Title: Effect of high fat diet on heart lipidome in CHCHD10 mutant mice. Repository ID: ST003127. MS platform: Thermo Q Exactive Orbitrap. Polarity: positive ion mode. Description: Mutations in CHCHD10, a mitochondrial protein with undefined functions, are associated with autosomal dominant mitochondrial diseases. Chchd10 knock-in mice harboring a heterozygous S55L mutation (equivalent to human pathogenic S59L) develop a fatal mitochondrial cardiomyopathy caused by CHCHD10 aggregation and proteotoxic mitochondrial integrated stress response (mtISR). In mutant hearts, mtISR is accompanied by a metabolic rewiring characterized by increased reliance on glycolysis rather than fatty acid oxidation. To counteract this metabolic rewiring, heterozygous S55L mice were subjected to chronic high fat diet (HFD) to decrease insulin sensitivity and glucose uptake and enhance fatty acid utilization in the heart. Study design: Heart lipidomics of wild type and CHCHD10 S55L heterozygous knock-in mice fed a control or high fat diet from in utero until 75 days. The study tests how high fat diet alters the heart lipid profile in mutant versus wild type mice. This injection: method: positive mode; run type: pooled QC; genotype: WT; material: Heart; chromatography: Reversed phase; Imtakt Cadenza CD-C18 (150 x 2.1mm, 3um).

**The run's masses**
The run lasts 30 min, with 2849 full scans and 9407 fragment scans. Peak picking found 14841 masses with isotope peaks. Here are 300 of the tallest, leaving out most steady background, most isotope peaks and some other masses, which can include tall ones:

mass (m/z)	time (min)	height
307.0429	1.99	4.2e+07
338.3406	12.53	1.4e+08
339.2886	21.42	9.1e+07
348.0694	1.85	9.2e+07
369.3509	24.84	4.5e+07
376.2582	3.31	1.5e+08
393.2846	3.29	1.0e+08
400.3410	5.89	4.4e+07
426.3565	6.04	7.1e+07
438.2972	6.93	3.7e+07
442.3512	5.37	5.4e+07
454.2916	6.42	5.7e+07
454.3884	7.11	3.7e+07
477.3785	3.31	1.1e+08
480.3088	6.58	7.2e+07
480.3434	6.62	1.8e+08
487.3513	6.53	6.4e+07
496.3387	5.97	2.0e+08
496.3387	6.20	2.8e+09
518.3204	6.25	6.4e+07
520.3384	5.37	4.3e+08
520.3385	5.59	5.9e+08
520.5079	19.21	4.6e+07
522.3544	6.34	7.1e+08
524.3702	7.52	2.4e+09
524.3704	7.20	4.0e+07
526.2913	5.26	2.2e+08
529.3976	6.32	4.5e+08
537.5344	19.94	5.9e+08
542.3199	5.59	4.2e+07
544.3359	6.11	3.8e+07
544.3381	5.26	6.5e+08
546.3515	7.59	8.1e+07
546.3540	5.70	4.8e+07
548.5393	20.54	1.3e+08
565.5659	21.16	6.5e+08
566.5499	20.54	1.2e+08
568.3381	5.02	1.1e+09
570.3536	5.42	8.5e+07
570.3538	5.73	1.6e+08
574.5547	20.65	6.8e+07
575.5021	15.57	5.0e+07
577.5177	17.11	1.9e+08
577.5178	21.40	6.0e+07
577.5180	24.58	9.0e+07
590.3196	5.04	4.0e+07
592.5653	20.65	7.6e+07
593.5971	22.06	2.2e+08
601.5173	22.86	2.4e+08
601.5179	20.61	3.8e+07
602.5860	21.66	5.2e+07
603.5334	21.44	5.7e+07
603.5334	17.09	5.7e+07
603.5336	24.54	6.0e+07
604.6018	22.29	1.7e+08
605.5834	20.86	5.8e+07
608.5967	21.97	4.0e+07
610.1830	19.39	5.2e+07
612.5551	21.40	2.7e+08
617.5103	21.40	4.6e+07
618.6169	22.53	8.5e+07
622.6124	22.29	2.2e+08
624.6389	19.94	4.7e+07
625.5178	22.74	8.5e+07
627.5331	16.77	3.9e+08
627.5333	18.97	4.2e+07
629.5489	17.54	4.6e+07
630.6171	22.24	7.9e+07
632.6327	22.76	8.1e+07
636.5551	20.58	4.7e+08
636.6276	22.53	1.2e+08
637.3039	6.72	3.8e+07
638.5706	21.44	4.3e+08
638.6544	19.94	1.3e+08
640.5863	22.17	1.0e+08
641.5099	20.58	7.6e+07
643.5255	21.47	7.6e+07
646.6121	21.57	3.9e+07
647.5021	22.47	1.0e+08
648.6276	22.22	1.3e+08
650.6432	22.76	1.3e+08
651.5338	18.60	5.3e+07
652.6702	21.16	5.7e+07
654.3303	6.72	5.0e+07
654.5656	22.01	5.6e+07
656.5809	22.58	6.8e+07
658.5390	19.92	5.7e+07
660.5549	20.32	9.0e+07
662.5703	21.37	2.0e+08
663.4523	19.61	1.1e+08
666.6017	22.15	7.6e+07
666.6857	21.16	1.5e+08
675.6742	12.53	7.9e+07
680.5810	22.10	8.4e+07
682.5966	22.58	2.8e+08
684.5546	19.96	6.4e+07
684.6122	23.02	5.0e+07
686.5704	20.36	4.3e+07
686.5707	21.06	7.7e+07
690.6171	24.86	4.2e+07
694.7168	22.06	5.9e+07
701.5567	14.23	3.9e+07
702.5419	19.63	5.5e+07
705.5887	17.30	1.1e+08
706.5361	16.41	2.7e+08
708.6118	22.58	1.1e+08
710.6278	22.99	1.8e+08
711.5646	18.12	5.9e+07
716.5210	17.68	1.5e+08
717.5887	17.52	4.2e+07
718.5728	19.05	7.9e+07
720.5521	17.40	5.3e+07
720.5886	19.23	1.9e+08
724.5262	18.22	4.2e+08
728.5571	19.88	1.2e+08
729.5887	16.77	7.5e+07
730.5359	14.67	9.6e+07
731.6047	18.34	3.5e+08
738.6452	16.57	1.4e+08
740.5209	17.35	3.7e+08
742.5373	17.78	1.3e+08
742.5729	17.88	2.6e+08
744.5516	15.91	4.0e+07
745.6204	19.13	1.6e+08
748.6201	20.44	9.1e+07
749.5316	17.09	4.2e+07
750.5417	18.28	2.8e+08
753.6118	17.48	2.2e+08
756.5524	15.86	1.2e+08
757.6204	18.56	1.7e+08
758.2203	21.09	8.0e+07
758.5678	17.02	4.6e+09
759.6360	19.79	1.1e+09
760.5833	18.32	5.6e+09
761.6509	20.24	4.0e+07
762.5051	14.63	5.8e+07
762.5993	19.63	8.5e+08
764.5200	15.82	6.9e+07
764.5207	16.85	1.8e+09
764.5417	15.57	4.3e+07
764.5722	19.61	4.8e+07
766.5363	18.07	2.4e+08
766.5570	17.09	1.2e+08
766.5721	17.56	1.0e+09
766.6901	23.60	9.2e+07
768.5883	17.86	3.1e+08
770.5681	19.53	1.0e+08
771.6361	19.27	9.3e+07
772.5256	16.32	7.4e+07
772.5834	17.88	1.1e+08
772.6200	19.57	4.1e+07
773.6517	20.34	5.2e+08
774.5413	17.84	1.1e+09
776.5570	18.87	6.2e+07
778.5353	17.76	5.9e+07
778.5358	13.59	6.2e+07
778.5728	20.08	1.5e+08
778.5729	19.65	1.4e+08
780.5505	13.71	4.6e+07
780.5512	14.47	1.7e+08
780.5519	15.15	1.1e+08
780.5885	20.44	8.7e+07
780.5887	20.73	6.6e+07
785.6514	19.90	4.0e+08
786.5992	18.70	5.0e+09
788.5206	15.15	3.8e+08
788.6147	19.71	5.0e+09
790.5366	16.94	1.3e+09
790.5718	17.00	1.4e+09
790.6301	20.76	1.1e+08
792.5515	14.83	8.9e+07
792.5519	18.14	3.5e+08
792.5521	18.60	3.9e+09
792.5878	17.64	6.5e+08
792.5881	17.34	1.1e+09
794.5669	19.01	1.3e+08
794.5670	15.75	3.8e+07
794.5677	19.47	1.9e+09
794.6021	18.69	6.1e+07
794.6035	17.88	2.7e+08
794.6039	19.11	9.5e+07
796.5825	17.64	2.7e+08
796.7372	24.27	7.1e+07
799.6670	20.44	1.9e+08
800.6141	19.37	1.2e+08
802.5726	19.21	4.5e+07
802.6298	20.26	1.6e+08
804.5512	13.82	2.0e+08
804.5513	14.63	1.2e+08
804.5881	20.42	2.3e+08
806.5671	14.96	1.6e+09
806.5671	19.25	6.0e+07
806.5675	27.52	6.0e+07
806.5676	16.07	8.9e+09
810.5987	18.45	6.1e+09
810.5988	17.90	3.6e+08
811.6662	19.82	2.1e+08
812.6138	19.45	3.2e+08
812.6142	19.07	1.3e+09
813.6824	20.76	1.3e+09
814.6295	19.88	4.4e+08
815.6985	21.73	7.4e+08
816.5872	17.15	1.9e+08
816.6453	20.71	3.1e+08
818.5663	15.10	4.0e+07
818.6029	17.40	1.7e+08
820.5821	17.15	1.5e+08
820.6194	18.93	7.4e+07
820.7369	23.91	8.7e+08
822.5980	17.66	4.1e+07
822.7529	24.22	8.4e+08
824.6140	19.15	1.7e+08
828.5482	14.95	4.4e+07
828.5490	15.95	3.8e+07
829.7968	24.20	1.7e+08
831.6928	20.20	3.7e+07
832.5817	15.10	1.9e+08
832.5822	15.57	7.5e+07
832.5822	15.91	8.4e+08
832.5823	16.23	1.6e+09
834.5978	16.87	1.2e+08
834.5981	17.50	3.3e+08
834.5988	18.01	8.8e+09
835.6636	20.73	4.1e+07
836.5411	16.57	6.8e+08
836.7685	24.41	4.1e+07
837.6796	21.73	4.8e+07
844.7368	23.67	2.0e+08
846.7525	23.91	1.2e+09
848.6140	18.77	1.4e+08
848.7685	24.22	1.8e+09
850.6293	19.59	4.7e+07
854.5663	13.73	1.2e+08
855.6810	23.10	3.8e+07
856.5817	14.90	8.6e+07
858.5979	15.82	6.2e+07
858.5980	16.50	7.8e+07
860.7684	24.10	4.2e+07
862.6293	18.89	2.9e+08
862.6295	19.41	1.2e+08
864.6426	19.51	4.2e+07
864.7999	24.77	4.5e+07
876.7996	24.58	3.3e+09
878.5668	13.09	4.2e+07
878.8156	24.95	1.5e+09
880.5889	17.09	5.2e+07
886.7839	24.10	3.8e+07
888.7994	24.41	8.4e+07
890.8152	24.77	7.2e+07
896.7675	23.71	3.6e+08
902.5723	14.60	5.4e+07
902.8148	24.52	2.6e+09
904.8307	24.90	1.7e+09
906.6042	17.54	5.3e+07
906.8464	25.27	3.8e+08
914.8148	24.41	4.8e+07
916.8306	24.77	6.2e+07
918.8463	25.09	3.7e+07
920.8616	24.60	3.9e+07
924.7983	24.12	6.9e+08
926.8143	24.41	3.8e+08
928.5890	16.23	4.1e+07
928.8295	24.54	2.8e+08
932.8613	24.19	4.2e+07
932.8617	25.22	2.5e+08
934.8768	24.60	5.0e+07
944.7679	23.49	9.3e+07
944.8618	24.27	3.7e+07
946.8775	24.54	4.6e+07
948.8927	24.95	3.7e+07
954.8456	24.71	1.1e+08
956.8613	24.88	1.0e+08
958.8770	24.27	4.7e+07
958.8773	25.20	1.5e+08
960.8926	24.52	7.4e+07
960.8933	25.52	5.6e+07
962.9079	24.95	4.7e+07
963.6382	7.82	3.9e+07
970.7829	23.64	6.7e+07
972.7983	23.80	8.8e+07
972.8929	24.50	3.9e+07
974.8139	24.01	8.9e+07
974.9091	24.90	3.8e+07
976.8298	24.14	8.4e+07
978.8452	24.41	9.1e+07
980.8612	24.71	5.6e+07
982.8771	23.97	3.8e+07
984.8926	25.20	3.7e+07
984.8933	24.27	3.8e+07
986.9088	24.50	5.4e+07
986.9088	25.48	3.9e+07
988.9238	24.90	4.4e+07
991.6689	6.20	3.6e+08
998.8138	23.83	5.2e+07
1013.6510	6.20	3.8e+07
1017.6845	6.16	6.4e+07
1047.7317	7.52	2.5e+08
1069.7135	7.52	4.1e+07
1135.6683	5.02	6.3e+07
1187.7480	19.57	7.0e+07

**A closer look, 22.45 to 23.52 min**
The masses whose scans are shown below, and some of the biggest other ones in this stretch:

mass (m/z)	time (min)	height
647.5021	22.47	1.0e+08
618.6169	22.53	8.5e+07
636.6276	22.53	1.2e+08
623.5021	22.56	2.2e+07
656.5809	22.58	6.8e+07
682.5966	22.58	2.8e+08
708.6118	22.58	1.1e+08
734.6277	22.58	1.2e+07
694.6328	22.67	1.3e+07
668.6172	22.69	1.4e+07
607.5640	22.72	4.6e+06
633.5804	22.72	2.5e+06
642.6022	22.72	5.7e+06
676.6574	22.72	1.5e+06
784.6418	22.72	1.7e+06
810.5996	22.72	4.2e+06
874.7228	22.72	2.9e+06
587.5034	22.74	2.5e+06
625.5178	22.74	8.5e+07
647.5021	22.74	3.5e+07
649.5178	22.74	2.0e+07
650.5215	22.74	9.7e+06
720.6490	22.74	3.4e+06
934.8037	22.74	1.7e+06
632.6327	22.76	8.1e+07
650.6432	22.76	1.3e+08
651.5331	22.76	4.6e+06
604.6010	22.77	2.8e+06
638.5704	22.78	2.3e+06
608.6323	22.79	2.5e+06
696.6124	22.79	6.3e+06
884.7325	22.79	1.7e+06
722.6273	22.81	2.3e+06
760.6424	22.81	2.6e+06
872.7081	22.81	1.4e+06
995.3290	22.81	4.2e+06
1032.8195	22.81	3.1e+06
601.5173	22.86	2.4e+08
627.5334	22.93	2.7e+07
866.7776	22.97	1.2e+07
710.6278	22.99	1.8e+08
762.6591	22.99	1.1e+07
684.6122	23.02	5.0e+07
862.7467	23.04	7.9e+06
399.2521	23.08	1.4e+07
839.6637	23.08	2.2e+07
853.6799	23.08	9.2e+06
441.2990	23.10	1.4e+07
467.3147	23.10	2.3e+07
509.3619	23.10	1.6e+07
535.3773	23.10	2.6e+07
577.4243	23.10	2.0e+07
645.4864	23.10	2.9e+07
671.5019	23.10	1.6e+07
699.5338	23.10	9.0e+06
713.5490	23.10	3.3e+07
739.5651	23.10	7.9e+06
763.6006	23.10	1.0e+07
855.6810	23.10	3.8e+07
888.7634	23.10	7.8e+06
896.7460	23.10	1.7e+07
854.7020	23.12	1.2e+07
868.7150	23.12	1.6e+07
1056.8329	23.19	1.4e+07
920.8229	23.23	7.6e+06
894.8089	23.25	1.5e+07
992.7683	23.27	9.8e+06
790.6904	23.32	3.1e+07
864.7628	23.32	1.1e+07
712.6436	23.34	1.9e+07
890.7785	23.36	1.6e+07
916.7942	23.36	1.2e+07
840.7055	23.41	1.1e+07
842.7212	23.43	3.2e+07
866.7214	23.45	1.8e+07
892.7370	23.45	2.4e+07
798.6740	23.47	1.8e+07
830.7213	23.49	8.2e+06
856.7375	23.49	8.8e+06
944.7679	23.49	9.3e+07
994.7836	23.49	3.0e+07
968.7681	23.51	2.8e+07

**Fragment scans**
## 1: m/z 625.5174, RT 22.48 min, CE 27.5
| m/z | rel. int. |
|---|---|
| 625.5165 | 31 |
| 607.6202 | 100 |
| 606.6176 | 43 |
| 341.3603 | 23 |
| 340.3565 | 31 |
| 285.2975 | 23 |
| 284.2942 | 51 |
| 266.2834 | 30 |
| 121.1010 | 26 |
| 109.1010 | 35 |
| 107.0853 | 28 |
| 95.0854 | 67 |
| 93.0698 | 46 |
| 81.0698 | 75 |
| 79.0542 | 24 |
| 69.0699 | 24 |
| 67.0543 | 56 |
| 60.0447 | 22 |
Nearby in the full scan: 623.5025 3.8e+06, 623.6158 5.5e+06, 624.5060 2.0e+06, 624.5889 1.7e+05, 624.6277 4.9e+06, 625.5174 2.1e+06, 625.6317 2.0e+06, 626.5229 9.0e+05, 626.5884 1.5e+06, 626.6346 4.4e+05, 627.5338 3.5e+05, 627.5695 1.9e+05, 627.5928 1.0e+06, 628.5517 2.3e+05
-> By mass alone: 121.1010 C9H13+, 109.1010 C8H13+, 107.0853 C8H11+, 95.0854 C7H11+, 93.0698 C7H9+, 81.0698 C6H9+, 79.0542 C6H7+, 69.0699 C5H9+, 67.0543 C5H7+, 60.0447 C2H6NO+.

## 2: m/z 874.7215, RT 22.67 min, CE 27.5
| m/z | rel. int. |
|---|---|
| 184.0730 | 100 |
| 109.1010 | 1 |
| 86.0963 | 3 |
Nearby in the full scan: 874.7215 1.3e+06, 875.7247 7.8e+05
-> Lipid PC 42:0 (C50H100NO8P, [M+H]+); chains and positions are not fixed.

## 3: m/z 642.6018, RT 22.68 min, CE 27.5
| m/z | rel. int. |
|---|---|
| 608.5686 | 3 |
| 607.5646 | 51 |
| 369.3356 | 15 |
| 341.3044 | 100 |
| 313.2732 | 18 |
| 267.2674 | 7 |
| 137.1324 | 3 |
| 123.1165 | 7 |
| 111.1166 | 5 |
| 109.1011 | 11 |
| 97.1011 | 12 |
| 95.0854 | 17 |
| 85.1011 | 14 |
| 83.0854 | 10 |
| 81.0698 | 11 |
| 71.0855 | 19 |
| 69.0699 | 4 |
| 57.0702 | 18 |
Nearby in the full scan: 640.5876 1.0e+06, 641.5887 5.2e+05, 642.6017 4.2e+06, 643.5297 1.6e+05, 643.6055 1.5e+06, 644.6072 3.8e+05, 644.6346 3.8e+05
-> Lipid: DG 18:0_18:0 (C39H76O5, [M+NH4]+).
Assigned peaks:
57.0702 C4H9+
69.0699 C5H9+
71.0855 C5H11+
81.0698 C6H9+
83.0854 C6H11+
85.1011 C6H13+
95.0854 C7H11+
97.1011 C7H13+
109.1011 C8H13+
111.1166 C8H15+
123.1165 C9H15+
267.2674 C18H35O+
313.2732 C19H37O3+
341.3044 C21H41O3+
369.3356 C23H45O3+
607.5646 C39H75O4+ (H2O + NH3 lost)

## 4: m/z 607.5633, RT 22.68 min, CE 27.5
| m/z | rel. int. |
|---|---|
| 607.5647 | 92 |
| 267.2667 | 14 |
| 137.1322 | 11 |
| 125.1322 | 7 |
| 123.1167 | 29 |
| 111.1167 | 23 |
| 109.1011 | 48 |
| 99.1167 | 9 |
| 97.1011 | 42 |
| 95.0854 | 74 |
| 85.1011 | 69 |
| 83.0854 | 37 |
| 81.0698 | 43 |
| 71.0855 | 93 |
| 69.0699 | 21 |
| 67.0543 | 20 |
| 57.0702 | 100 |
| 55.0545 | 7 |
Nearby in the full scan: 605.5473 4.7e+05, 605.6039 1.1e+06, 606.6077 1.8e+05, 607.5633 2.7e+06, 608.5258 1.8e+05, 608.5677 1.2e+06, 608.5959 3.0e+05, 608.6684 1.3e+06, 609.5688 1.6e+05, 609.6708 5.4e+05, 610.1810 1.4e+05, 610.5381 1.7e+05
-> Comes out with scan 3, and the two masses fit one molecule, C39H76O5, as [M+NH4]+ there and [M+H-H2O]+ here. The ion is then C39H75O4+.
Assigned peaks:
55.0545 C4H7+
57.0702 C4H9+
67.0543 C5H7+
69.0699 C5H9+
71.0855 C5H11+
81.0698 C6H9+
83.0854 C6H11+
85.1011 C6H13+
95.0854 C7H11+
97.1011 C7H13+
99.1167 C7H15+
109.1011 C8H13+
111.1167 C8H15+
123.1167 C9H15+
125.1322 C9H17+
137.1322 C10H17+
607.5647 C39H75O4+ precursor

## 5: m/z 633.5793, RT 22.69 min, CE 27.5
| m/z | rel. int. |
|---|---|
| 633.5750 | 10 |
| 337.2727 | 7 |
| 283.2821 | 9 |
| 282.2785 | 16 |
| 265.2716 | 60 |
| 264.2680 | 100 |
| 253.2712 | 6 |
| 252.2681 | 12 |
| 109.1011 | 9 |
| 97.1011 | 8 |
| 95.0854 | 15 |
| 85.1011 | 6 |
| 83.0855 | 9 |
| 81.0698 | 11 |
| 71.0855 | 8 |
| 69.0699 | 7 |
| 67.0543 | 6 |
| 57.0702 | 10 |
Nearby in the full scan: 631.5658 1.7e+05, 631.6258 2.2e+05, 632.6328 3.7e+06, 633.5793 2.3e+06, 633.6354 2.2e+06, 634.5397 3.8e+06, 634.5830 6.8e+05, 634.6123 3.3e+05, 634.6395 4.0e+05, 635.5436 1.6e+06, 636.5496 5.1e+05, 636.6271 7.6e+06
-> By mass alone: 109.1011 C8H13+, 97.1011 C7H13+, 95.0854 C7H11+, 85.1011 C6H13+, 83.0855 C6H11+, 81.0698 C6H9+, 71.0855 C5H11+, 69.0699 C5H9+, 67.0543 C5H7+, 57.0702 C4H9+.

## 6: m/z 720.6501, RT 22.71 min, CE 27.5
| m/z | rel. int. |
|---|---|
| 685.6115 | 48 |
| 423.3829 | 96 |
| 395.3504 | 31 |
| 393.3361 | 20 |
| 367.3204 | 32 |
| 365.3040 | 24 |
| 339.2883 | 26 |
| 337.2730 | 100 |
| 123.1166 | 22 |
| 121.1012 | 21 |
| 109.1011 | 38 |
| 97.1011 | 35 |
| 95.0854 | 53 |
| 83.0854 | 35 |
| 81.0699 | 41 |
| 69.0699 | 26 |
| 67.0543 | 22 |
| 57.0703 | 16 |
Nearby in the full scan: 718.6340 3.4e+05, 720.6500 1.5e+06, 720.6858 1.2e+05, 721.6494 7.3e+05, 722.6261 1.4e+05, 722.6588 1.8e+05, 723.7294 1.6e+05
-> The ion is C45H86NO5+. Class: Glycerolipids.
Assigned peaks:
57.0703 C4H9+
67.0543 C5H7+
69.0699 C5H9+
81.0699 C6H9+
83.0854 C6H11+
95.0854 C7H11+
97.1011 C7H13+
109.1011 C8H13+
121.1012 C9H13+
123.1166 C9H15+
337.2730 C21H37O3+
339.2883 C21H39O3+
365.3040 C23H41O3+
367.3204 C23H43O3+
393.3361 C25H45O3+
395.3504 C25H47O3+
423.3829 C27H51O3+
685.6115 C45H81O4+ (H2O + NH3 lost)

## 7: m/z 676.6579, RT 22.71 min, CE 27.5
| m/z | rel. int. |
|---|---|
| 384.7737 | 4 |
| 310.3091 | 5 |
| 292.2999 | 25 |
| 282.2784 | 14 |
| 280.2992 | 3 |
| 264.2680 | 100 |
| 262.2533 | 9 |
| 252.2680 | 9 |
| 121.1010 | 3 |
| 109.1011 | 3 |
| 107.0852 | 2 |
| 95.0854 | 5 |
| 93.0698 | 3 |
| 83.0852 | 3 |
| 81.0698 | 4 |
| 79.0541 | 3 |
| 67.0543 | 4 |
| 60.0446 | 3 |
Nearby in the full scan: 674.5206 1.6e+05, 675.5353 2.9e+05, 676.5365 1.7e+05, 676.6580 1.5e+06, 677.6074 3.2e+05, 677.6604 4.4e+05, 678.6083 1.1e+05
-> ceramide; Cer 18:1;O2/26:1; C44H85NO3; [M+H]+.
Assigned peaks:
67.0543 C5H7+
81.0698 C6H9+
95.0854 C7H11+
252.2680 C17H34N+
262.2533 C18H32N+
264.2680 C18H34N+
282.2784 C18H36NO+
292.2999 C20H38N+
310.3091 C20H40NO+

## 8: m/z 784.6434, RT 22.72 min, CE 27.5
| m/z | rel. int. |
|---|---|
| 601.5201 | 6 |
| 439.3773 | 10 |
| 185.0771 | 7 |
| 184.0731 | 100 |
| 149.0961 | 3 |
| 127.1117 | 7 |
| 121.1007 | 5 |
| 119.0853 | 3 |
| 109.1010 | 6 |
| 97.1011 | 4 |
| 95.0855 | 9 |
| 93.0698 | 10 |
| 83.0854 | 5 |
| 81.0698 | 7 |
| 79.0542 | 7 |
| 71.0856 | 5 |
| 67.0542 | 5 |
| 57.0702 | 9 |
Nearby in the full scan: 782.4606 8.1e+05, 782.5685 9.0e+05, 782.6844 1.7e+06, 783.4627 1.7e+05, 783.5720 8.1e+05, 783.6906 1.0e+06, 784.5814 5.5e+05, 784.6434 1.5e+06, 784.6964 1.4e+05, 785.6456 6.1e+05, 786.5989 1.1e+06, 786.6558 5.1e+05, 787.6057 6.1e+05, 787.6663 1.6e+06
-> By mass alone: 127.1117 C8H15O+, 121.1007 C9H13+, 109.1010 C8H13+, 95.0855 C7H11+, 93.0698 C7H9+, 83.0854 C6H11+, 81.0698 C6H9+, 79.0542 C6H7+, 71.0856 C5H11+, 57.0702 C4H9+.

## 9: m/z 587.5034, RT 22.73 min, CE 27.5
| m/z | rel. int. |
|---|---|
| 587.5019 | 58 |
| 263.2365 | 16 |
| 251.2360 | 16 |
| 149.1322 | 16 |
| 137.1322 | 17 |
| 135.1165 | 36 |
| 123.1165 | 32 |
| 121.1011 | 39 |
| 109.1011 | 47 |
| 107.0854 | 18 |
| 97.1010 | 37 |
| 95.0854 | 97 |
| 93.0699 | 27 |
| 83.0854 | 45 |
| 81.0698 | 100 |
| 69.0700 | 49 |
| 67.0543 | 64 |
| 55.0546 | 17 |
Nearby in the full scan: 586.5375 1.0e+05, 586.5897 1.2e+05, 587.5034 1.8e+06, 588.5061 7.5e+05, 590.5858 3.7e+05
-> Ion formula probably C38H67O4+.
Assigned peaks:
55.0546 C4H7+
67.0543 C5H7+
69.0700 C5H9+
81.0698 C6H9+
83.0854 C6H11+
93.0699 C7H9+
95.0854 C7H11+
97.1010 C7H13+
107.0854 C8H11+
109.1011 C8H13+
121.1011 C9H13+
123.1165 C9H15+
135.1165 C10H15+
137.1322 C10H17+
149.1322 C11H17+
251.2360 C17H31O+
263.2365 C18H31O+
587.5019 C38H67O4+ precursor

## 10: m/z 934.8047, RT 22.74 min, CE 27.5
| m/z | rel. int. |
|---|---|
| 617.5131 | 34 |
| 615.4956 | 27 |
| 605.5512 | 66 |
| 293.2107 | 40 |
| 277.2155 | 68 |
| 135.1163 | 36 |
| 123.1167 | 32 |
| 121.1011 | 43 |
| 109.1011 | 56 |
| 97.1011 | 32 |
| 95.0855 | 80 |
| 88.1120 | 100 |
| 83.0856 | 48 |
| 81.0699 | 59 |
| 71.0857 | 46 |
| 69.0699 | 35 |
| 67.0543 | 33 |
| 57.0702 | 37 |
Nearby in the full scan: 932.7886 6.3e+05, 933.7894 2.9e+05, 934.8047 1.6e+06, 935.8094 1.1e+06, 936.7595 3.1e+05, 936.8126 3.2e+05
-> By mass alone: 135.1163 C10H15+, 123.1167 C9H15+, 121.1011 C9H13+, 109.1011 C8H13+, 97.1011 C7H13+, 95.0855 C7H11+, 88.1120 C5H14N+, 83.0856 C6H11+, 81.0699 C6H9+, 71.0857 C5H11+, 69.0699 C5H9+, 67.0543 C5H7+, 57.0702 C4H9+.

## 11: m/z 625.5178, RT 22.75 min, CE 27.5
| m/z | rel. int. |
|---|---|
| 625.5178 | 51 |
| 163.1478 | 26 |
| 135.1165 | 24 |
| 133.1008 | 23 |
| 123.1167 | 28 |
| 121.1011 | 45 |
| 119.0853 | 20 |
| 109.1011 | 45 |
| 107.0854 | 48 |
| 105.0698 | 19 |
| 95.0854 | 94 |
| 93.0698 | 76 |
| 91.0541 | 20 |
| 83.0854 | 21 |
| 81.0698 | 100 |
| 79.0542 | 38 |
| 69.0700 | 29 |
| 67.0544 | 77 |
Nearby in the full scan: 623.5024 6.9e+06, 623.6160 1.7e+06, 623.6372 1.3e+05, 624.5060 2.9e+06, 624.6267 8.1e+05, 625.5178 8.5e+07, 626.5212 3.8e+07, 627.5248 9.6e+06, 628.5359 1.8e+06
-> The ion is C41H69O4+. Class: Glycerolipids.
Assigned peaks:
67.0544 C5H7+
69.0700 C5H9+
79.0542 C6H7+
81.0698 C6H9+
83.0854 C6H11+
91.0541 C7H7+
93.0698 C7H9+
95.0854 C7H11+
105.0698 C8H9+
107.0854 C8H11+
109.1011 C8H13+
119.0853 C9H11+
121.1011 C9H13+
123.1167 C9H15+
133.1008 C10H13+
135.1165 C10H15+
163.1478 C12H19+
625.5178 C41H69O4+ precursor

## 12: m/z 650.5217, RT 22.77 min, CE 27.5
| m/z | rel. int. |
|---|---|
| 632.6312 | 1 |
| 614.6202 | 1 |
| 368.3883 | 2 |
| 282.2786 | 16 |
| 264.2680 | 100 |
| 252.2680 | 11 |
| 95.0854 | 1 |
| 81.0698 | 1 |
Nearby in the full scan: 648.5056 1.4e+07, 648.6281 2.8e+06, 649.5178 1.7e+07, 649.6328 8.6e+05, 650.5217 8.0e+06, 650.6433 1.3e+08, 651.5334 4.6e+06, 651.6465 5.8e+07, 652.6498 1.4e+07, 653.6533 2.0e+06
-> Formula candidates: C34H73N3O6P+, score 0.58. If right, neutral C34H72N3O6P, [M+H]+. Under C34H73N3O6P+: assigned ions: 282.2786 C18H36NO+, 264.2680 C18H34N+, 252.2680 C17H34N+. The spectrum may be mixed.

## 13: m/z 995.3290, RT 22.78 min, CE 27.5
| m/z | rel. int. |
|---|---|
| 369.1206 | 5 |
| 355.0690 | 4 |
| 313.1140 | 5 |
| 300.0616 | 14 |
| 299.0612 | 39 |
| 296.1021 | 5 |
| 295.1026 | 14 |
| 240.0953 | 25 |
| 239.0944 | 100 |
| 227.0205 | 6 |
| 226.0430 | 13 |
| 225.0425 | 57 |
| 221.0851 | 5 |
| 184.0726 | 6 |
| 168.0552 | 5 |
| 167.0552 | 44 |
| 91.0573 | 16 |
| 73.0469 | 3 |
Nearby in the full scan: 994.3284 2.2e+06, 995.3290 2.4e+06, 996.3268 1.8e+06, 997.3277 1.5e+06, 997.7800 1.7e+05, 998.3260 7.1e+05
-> Reads as siloxane background ion.

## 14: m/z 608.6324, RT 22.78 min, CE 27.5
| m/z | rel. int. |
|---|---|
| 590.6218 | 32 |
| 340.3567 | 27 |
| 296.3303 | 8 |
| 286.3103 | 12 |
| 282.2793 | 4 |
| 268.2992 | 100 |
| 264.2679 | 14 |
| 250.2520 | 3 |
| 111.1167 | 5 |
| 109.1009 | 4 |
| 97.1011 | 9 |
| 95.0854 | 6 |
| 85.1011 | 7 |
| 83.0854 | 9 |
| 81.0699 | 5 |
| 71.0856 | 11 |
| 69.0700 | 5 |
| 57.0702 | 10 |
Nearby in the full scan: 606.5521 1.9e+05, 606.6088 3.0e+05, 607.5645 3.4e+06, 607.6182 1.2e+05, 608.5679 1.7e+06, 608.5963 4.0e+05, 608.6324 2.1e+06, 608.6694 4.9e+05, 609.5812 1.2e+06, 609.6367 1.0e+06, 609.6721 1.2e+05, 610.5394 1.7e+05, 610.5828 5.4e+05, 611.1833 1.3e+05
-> Likely formula C40H81NO2 ([M+H]+, ion C40H82NO2+). The spectrum may be mixed.
Assigned peaks:
57.0702 C4H9+
69.0700 C5H9+
71.0856 C5H11+
81.0699 C6H9+
83.0854 C6H11+
85.1011 C6H13+
95.0854 C7H11+
97.1011 C7H13+
109.1009 C8H13+
111.1167 C8H15+
264.2679 C18H34N+
268.2992 C18H38N+
286.3103 C18H40NO+
296.3303 C20H42N+
340.3567 C22H46NO+
590.6218 C40H80NO+ (H2O lost)

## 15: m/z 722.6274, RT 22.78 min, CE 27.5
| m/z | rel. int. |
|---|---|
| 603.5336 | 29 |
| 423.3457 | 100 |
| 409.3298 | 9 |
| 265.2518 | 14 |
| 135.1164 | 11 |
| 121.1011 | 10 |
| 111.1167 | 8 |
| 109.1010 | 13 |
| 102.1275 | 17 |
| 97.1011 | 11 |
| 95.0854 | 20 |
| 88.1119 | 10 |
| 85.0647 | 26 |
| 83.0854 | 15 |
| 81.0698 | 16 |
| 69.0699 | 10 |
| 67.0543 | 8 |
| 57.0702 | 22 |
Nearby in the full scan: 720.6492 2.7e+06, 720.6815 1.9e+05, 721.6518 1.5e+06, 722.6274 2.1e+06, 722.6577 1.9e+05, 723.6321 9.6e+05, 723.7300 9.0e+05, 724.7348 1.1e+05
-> The ion is C44H84NO6+. Class: Glycerolipids.
Assigned peaks:
57.0702 C4H9+
67.0543 C5H7+
69.0699 C5H9+
81.0698 C6H9+
83.0854 C6H11+
85.0647 C5H9O+
95.0854 C7H11+
97.1011 C7H13+
109.1010 C8H13+
111.1167 C8H15+
121.1011 C9H13+
135.1164 C10H15+
265.2518 C18H33O+
409.3298 C25H45O4+
423.3457 C26H47O4+
603.5336 C39H71O4+

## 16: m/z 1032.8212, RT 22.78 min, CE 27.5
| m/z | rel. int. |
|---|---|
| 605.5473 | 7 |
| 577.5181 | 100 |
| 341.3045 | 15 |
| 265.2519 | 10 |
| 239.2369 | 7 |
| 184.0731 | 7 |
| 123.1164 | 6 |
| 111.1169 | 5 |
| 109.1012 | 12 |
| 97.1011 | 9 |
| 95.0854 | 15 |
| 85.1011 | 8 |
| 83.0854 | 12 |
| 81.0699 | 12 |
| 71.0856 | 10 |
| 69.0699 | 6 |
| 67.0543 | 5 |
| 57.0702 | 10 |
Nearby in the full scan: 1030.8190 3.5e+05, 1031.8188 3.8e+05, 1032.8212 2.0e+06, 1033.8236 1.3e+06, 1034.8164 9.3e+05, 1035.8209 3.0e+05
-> By mass alone: 123.1164 C9H15+, 109.1012 C8H13+, 97.1011 C7H13+, 95.0854 C7H11+, 85.1011 C6H13+, 83.0854 C6H11+, 81.0699 C6H9+, 71.0856 C5H11+, 69.0699 C5H9+, 57.0702 C4H9+.

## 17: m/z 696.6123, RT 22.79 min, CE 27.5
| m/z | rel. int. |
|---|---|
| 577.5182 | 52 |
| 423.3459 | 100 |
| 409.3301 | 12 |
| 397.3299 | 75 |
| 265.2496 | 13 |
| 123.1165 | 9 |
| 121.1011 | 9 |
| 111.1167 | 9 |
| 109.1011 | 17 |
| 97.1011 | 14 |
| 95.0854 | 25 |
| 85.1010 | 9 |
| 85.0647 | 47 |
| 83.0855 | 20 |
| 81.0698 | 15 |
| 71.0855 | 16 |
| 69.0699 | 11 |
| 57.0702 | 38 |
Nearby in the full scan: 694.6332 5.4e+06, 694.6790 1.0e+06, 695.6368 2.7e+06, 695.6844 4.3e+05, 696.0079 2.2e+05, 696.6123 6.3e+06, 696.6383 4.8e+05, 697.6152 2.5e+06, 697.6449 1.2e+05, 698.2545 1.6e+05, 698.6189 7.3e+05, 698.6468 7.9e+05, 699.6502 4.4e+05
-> The ion is C42H82NO6+.
Assigned peaks:
57.0702 C4H9+
69.0699 C5H9+
71.0855 C5H11+
81.0698 C6H9+
83.0855 C6H11+
85.0647 C5H9O+
85.1010 C6H13+
95.0854 C7H11+
97.1011 C7H13+
109.1011 C8H13+
111.1167 C8H15+
121.1011 C9H13+
123.1165 C9H15+
397.3299 C24H45O4+
409.3301 C25H45O4+
423.3459 C26H47O4+
577.5182 C37H69O4+

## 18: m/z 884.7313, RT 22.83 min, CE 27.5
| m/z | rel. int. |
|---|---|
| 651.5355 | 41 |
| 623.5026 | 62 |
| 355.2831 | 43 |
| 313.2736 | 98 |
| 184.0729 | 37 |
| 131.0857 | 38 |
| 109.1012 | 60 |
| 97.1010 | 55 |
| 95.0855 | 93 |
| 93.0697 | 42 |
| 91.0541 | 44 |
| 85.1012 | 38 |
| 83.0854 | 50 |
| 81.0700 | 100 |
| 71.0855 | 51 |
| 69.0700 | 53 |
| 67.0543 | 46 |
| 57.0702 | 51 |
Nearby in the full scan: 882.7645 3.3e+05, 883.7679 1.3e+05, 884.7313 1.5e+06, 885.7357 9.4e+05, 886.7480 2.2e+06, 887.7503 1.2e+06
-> By mass alone: 131.0857 C10H11+, 109.1012 C8H13+, 97.1010 C7H13+, 95.0855 C7H11+, 93.0697 C7H9+, 91.0541 C7H7+, 85.1012 C6H13+, 83.0854 C6H11+, 81.0700 C6H9+, 71.0855 C5H11+, 69.0700 C5H9+, 67.0543 C5H7+, 57.0702 C4H9+.

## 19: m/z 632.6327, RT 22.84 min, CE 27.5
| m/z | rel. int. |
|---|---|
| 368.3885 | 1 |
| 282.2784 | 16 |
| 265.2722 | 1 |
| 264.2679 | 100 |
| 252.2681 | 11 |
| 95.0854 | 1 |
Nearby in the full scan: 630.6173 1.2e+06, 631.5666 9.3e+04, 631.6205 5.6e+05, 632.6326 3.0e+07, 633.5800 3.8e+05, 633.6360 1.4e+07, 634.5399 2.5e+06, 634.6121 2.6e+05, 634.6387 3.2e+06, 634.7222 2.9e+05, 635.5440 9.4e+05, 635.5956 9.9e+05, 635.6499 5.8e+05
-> ceramide; Cer 18:1;O2/24:0; C42H83NO3; [M+H-H2O]+.
Assigned peaks:
252.2681 C17H34N+
264.2679 C18H34N+
282.2784 C18H36NO+

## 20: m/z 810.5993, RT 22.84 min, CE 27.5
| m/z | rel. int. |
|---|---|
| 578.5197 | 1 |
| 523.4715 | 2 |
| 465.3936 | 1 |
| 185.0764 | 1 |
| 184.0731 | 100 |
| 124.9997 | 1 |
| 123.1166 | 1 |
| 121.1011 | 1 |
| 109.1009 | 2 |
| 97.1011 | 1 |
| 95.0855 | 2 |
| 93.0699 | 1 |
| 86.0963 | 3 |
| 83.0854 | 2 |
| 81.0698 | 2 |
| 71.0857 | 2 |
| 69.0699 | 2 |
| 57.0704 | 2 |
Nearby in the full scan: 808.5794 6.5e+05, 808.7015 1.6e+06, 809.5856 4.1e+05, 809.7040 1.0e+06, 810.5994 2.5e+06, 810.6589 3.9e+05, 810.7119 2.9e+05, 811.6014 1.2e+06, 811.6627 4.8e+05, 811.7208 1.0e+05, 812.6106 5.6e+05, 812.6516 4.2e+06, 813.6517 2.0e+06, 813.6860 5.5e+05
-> [M+H]+ of PC 38:4, C46H84NO8P (rule-based lipid annotation). Only the total of carbons and double bonds is known.

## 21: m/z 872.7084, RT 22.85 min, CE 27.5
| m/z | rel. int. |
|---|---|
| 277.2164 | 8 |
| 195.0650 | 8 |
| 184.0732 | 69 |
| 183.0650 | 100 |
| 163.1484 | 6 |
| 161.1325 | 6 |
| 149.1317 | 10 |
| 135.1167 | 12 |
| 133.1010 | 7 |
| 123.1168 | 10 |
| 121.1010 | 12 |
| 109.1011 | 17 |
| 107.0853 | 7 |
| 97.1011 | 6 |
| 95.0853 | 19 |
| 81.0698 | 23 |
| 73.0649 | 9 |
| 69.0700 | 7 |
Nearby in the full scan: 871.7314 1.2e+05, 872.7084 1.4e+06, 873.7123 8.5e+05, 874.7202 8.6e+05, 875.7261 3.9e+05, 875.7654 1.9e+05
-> Fragments are those of a phosphatidylcholine. Mass fits PC 42:1, C50H98NO8P, as [M+H]+.
Assigned peaks:
69.0700 C5H9+
73.0649 C4H9O+
81.0698 C6H9+
95.0853 C7H11+
97.1011 C7H13+
107.0853 C8H11+
109.1011 C8H13+
121.1010 C9H13+
123.1168 C9H15+
133.1010 C10H13+
135.1167 C10H15+
149.1317 C11H17+
161.1325 C12H17+
163.1484 C12H19+
183.0650 C9H11O4+
195.0650 C10H11O4+
277.2164 C18H29O2+

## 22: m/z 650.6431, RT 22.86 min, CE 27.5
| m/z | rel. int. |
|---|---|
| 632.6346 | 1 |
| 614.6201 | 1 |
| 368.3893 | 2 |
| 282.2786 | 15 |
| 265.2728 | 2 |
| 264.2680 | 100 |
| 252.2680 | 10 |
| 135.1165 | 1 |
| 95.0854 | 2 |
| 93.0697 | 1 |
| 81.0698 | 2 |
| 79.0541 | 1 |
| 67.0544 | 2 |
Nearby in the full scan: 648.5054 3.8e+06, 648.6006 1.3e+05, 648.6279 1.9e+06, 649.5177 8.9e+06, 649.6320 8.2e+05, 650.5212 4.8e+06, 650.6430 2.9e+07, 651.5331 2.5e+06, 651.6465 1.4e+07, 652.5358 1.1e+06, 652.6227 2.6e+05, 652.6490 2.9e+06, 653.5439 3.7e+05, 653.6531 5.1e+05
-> ceramide; Cer 18:1;O2/24:0; C42H83NO3; [M+H]+. Double-bond positions are not determined.
Assigned peaks:
252.2680 C17H34N+
264.2680 C18H34N+
282.2786 C18H36NO+

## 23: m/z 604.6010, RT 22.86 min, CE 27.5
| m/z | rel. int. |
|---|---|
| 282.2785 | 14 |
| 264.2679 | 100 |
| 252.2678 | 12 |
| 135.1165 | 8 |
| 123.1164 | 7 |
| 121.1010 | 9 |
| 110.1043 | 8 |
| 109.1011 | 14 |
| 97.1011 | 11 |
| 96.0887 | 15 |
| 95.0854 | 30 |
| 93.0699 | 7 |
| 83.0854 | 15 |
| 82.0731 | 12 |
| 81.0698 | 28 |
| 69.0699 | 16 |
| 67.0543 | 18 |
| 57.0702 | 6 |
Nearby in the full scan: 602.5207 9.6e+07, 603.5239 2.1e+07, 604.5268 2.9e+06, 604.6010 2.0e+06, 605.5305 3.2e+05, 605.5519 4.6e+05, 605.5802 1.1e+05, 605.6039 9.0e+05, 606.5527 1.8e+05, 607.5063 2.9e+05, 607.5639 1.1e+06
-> Ion formula probably C40H78NO2+. The spectrum may be mixed.
Assigned peaks:
57.0702 C4H9+
67.0543 C5H7+
69.0699 C5H9+
81.0698 C6H9+
83.0854 C6H11+
93.0699 C7H9+
95.0854 C7H11+
97.1011 C7H13+
109.1011 C8H13+
121.1010 C9H13+
123.1164 C9H15+
135.1165 C10H15+
252.2678 C17H34N+
264.2679 C18H34N+
282.2785 C18H36NO+

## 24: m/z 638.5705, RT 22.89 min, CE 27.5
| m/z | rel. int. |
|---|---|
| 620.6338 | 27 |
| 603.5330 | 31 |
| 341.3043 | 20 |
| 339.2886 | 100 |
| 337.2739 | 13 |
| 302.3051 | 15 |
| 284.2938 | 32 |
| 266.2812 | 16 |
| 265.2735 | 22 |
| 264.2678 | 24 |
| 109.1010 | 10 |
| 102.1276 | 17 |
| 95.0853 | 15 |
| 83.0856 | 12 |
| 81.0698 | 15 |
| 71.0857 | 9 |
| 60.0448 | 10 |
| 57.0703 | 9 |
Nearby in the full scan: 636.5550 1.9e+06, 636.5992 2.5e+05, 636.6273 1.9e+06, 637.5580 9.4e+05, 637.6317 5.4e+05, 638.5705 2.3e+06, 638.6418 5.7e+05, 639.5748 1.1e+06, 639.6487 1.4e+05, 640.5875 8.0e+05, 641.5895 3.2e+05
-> The ion is C39H76NO5+. Class: Glycerolipids.
Assigned peaks:
57.0703 C4H9+
71.0857 C5H11+
81.0698 C6H9+
83.0856 C6H11+
95.0853 C7H11+
109.1010 C8H13+
264.2678 C18H34N+
284.2938 C18H38NO+
302.3051 C18H40NO2+
337.2739 C21H37O3+
339.2886 C21H39O3+
341.3043 C21H41O3+
603.5330 C39H71O4+ (H2O + NH3 lost)

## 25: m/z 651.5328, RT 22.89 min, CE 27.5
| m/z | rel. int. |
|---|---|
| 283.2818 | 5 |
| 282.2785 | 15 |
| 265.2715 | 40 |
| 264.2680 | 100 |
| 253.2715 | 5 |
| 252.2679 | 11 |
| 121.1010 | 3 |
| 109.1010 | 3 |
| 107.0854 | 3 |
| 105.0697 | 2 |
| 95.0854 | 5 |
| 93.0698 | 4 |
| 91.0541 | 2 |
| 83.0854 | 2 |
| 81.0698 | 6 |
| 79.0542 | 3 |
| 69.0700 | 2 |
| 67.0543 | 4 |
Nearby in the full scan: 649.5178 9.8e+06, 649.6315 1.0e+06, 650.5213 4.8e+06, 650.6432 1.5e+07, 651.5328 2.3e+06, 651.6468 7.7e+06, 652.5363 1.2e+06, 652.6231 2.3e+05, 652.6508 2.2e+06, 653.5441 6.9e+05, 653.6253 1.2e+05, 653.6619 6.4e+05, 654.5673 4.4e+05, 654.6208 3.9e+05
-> Ion formula probably C43H71O4+. The call may need more than this one scan. Some main peaks are unassigned, so the spectrum may be mixed. The spectrum may be mixed.

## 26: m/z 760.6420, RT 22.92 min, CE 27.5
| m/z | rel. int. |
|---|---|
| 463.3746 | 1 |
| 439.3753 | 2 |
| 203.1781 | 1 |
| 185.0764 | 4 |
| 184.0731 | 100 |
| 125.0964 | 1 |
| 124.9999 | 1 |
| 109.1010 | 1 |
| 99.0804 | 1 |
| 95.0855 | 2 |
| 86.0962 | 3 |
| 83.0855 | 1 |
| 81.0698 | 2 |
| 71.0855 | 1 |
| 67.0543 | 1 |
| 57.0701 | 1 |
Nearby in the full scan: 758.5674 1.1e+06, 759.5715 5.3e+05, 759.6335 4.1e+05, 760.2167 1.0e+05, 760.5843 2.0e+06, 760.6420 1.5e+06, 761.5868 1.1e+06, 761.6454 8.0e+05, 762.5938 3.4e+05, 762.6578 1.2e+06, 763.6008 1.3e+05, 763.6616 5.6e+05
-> Lipid SM 38:1;O2 (C43H87N2O6P, [M+H]+); chains and positions are not fixed. What was isolated is the M+1 isotope of that ion. The spectrum may be mixed.

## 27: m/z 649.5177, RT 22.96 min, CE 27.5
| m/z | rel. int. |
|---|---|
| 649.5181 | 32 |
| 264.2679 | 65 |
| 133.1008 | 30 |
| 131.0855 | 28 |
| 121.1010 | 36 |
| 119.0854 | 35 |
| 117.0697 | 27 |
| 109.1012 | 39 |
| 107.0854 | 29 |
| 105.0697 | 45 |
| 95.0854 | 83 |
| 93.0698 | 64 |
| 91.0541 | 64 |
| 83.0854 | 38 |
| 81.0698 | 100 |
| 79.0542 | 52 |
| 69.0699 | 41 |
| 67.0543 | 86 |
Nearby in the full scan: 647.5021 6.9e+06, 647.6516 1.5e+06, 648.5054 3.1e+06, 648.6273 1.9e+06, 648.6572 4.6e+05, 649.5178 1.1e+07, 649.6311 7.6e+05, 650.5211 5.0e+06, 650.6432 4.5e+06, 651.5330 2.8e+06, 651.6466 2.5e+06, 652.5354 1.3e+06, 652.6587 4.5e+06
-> Likely formula C43H70O5 ([M+H-H2O]+, ion C43H69O4+). Class: Glycerolipids.
Assigned peaks:
67.0543 C5H7+
69.0699 C5H9+
79.0542 C6H7+
81.0698 C6H9+
83.0854 C6H11+
91.0541 C7H7+
93.0698 C7H9+
95.0854 C7H11+
105.0697 C8H9+
107.0854 C8H11+
109.1012 C8H13+
117.0697 C9H9+
119.0854 C9H11+
121.1010 C9H13+
131.0855 C10H11+
133.1008 C10H13+
649.5181 C43H69O4+ precursor

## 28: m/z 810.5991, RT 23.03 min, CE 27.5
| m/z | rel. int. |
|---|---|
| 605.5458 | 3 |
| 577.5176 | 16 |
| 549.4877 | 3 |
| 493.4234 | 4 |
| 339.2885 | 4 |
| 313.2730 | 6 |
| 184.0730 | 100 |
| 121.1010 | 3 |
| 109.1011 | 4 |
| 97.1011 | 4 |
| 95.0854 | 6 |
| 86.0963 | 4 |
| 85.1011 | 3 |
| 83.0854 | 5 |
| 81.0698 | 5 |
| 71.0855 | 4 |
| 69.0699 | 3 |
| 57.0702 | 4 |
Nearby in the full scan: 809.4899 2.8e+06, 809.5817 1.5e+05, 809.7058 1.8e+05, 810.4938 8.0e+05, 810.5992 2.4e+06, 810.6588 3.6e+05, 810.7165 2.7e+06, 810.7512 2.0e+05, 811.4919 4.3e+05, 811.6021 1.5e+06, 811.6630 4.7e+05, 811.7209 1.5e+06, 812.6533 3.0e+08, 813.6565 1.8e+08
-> A weak lead: PC 38:4, C46H84NO8P, [M+H]+. The call may need more than this one scan. The spectrum may be mixed.
Assigned peaks:
81.0698 C6H9+
83.0854 C6H11+
95.0854 C7H11+
97.1011 C7H13+
109.1011 C8H13+
313.2730 C19H37O3+
493.4234 C31H57O4+
577.5176 C37H69O4+

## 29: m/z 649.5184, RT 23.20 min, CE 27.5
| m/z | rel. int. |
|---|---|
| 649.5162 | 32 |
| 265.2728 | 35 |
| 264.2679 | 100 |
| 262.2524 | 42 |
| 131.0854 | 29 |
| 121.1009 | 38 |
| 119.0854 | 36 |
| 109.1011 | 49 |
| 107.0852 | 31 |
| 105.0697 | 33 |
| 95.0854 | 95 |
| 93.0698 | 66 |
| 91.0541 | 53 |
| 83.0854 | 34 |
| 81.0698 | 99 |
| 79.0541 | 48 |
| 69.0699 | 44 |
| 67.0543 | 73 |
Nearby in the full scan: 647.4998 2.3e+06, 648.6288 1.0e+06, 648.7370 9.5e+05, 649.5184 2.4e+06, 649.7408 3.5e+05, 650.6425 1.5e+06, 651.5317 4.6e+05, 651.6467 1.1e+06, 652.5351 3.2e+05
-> By mass alone: 131.0854 C10H11+, 121.1009 C9H13+, 119.0854 C9H11+, 109.1011 C8H13+, 107.0852 C8H11+, 105.0697 C8H9+, 95.0854 C7H11+, 93.0698 C7H9+, 91.0541 C7H7+, 83.0854 C6H11+, 81.0698 C6H9+, 79.0541 C6H7+, 69.0699 C5H9+, 67.0543 C5H7+.

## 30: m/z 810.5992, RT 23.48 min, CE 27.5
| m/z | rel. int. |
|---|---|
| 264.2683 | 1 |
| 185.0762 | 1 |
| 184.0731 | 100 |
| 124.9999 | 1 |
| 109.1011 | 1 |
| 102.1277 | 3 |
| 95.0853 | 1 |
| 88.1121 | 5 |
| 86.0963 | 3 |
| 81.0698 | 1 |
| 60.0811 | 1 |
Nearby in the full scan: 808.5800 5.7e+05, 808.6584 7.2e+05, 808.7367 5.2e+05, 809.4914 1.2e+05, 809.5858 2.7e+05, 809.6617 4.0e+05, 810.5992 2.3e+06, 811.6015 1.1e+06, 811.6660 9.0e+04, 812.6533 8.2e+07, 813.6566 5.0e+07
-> phosphatidylcholine; PC 38:4; C46H84NO8P; [M+H]+.
Assigned peaks:
88.1121 C5H14N+

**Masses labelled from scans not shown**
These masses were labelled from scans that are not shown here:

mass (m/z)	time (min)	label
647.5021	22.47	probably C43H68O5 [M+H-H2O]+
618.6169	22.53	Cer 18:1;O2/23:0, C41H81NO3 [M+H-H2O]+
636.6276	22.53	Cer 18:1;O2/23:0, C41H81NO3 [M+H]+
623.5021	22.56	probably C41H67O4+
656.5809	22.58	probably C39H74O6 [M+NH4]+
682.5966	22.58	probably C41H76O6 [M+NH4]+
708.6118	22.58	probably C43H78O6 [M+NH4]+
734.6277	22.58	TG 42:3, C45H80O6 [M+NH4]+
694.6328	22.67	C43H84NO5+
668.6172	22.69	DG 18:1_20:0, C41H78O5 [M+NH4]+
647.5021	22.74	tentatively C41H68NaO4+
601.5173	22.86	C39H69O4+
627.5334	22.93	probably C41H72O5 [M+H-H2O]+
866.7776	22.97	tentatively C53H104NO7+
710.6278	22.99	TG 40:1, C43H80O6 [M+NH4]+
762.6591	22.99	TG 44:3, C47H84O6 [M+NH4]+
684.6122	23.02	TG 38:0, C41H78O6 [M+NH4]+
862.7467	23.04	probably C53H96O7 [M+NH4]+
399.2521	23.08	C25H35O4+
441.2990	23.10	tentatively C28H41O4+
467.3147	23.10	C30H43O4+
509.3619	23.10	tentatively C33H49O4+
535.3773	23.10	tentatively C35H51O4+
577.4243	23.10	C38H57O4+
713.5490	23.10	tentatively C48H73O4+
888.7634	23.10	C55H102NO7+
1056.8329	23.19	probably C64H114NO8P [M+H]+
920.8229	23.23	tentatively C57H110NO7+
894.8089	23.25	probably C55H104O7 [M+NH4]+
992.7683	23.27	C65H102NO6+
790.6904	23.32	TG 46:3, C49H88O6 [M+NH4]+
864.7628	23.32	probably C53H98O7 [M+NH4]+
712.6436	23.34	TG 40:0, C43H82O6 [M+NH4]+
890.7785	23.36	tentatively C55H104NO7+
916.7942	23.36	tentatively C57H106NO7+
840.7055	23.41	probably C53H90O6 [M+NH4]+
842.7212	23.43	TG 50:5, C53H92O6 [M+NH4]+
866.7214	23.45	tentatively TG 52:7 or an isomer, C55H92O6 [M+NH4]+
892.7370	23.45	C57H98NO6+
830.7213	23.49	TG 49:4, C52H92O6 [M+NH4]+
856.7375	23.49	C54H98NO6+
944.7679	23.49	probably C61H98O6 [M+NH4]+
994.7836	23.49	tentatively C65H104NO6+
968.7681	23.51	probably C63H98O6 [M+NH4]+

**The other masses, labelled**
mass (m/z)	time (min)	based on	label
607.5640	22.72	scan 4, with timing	probably [M+H-H2O]+ of the molecule that gives 642.6022 (DG 18:0_18:0)
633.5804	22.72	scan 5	unknown
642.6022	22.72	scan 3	DG 18:0_18:0, C39H76O5 [M+NH4]+
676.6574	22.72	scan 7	Cer 18:1;O2/26:1, C44H85NO3 [M+H]+
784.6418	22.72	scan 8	unknown
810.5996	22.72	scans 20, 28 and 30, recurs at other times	PC 38:4, C46H84NO8P [M+H]+ (perhaps background, or a peak's tail)
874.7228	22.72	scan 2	PC 42:0, C50H100NO8P [M+H]+
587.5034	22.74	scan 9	tentatively C38H67O4+
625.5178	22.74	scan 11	C41H69O4+
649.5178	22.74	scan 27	probably C43H70O5 [M+H-H2O]+
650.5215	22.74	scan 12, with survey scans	probably an isotope peak of 649.5178
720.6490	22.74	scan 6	C45H86NO5+
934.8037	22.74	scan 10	unknown
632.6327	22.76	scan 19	Cer 18:1;O2/24:0, C42H83NO3 [M+H-H2O]+
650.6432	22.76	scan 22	Cer 18:1;O2/24:0, C42H83NO3 [M+H]+
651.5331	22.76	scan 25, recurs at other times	tentatively C43H71O4+ (the spectrum may be mixed) (perhaps background, or a peak's tail)
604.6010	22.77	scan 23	tentatively C40H78NO2+ (the spectrum may be mixed)
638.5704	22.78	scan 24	C39H76NO5+
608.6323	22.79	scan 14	probably C40H81NO2 [M+H]+ (the spectrum may be mixed)
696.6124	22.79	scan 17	C42H82NO6+
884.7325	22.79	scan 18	unknown
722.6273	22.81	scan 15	C44H84NO6+
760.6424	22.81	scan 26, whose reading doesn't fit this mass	unknown
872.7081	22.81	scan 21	PC 42:1, C50H98NO8P [M+H]+
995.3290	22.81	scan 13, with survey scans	probably an isotope peak of 994.3283
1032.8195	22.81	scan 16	unknown
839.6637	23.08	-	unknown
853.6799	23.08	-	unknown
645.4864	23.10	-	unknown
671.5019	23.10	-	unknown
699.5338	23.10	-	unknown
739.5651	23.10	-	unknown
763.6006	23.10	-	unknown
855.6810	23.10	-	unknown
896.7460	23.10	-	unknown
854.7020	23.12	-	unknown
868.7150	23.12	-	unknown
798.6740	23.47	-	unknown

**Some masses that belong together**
- At 22.72 min, 2 masses probably come from one molecule, DG 18:0_18:0 (C39H76O5): 642.6022 [M+NH4]+ and 607.5640 [M+H-H2O]+.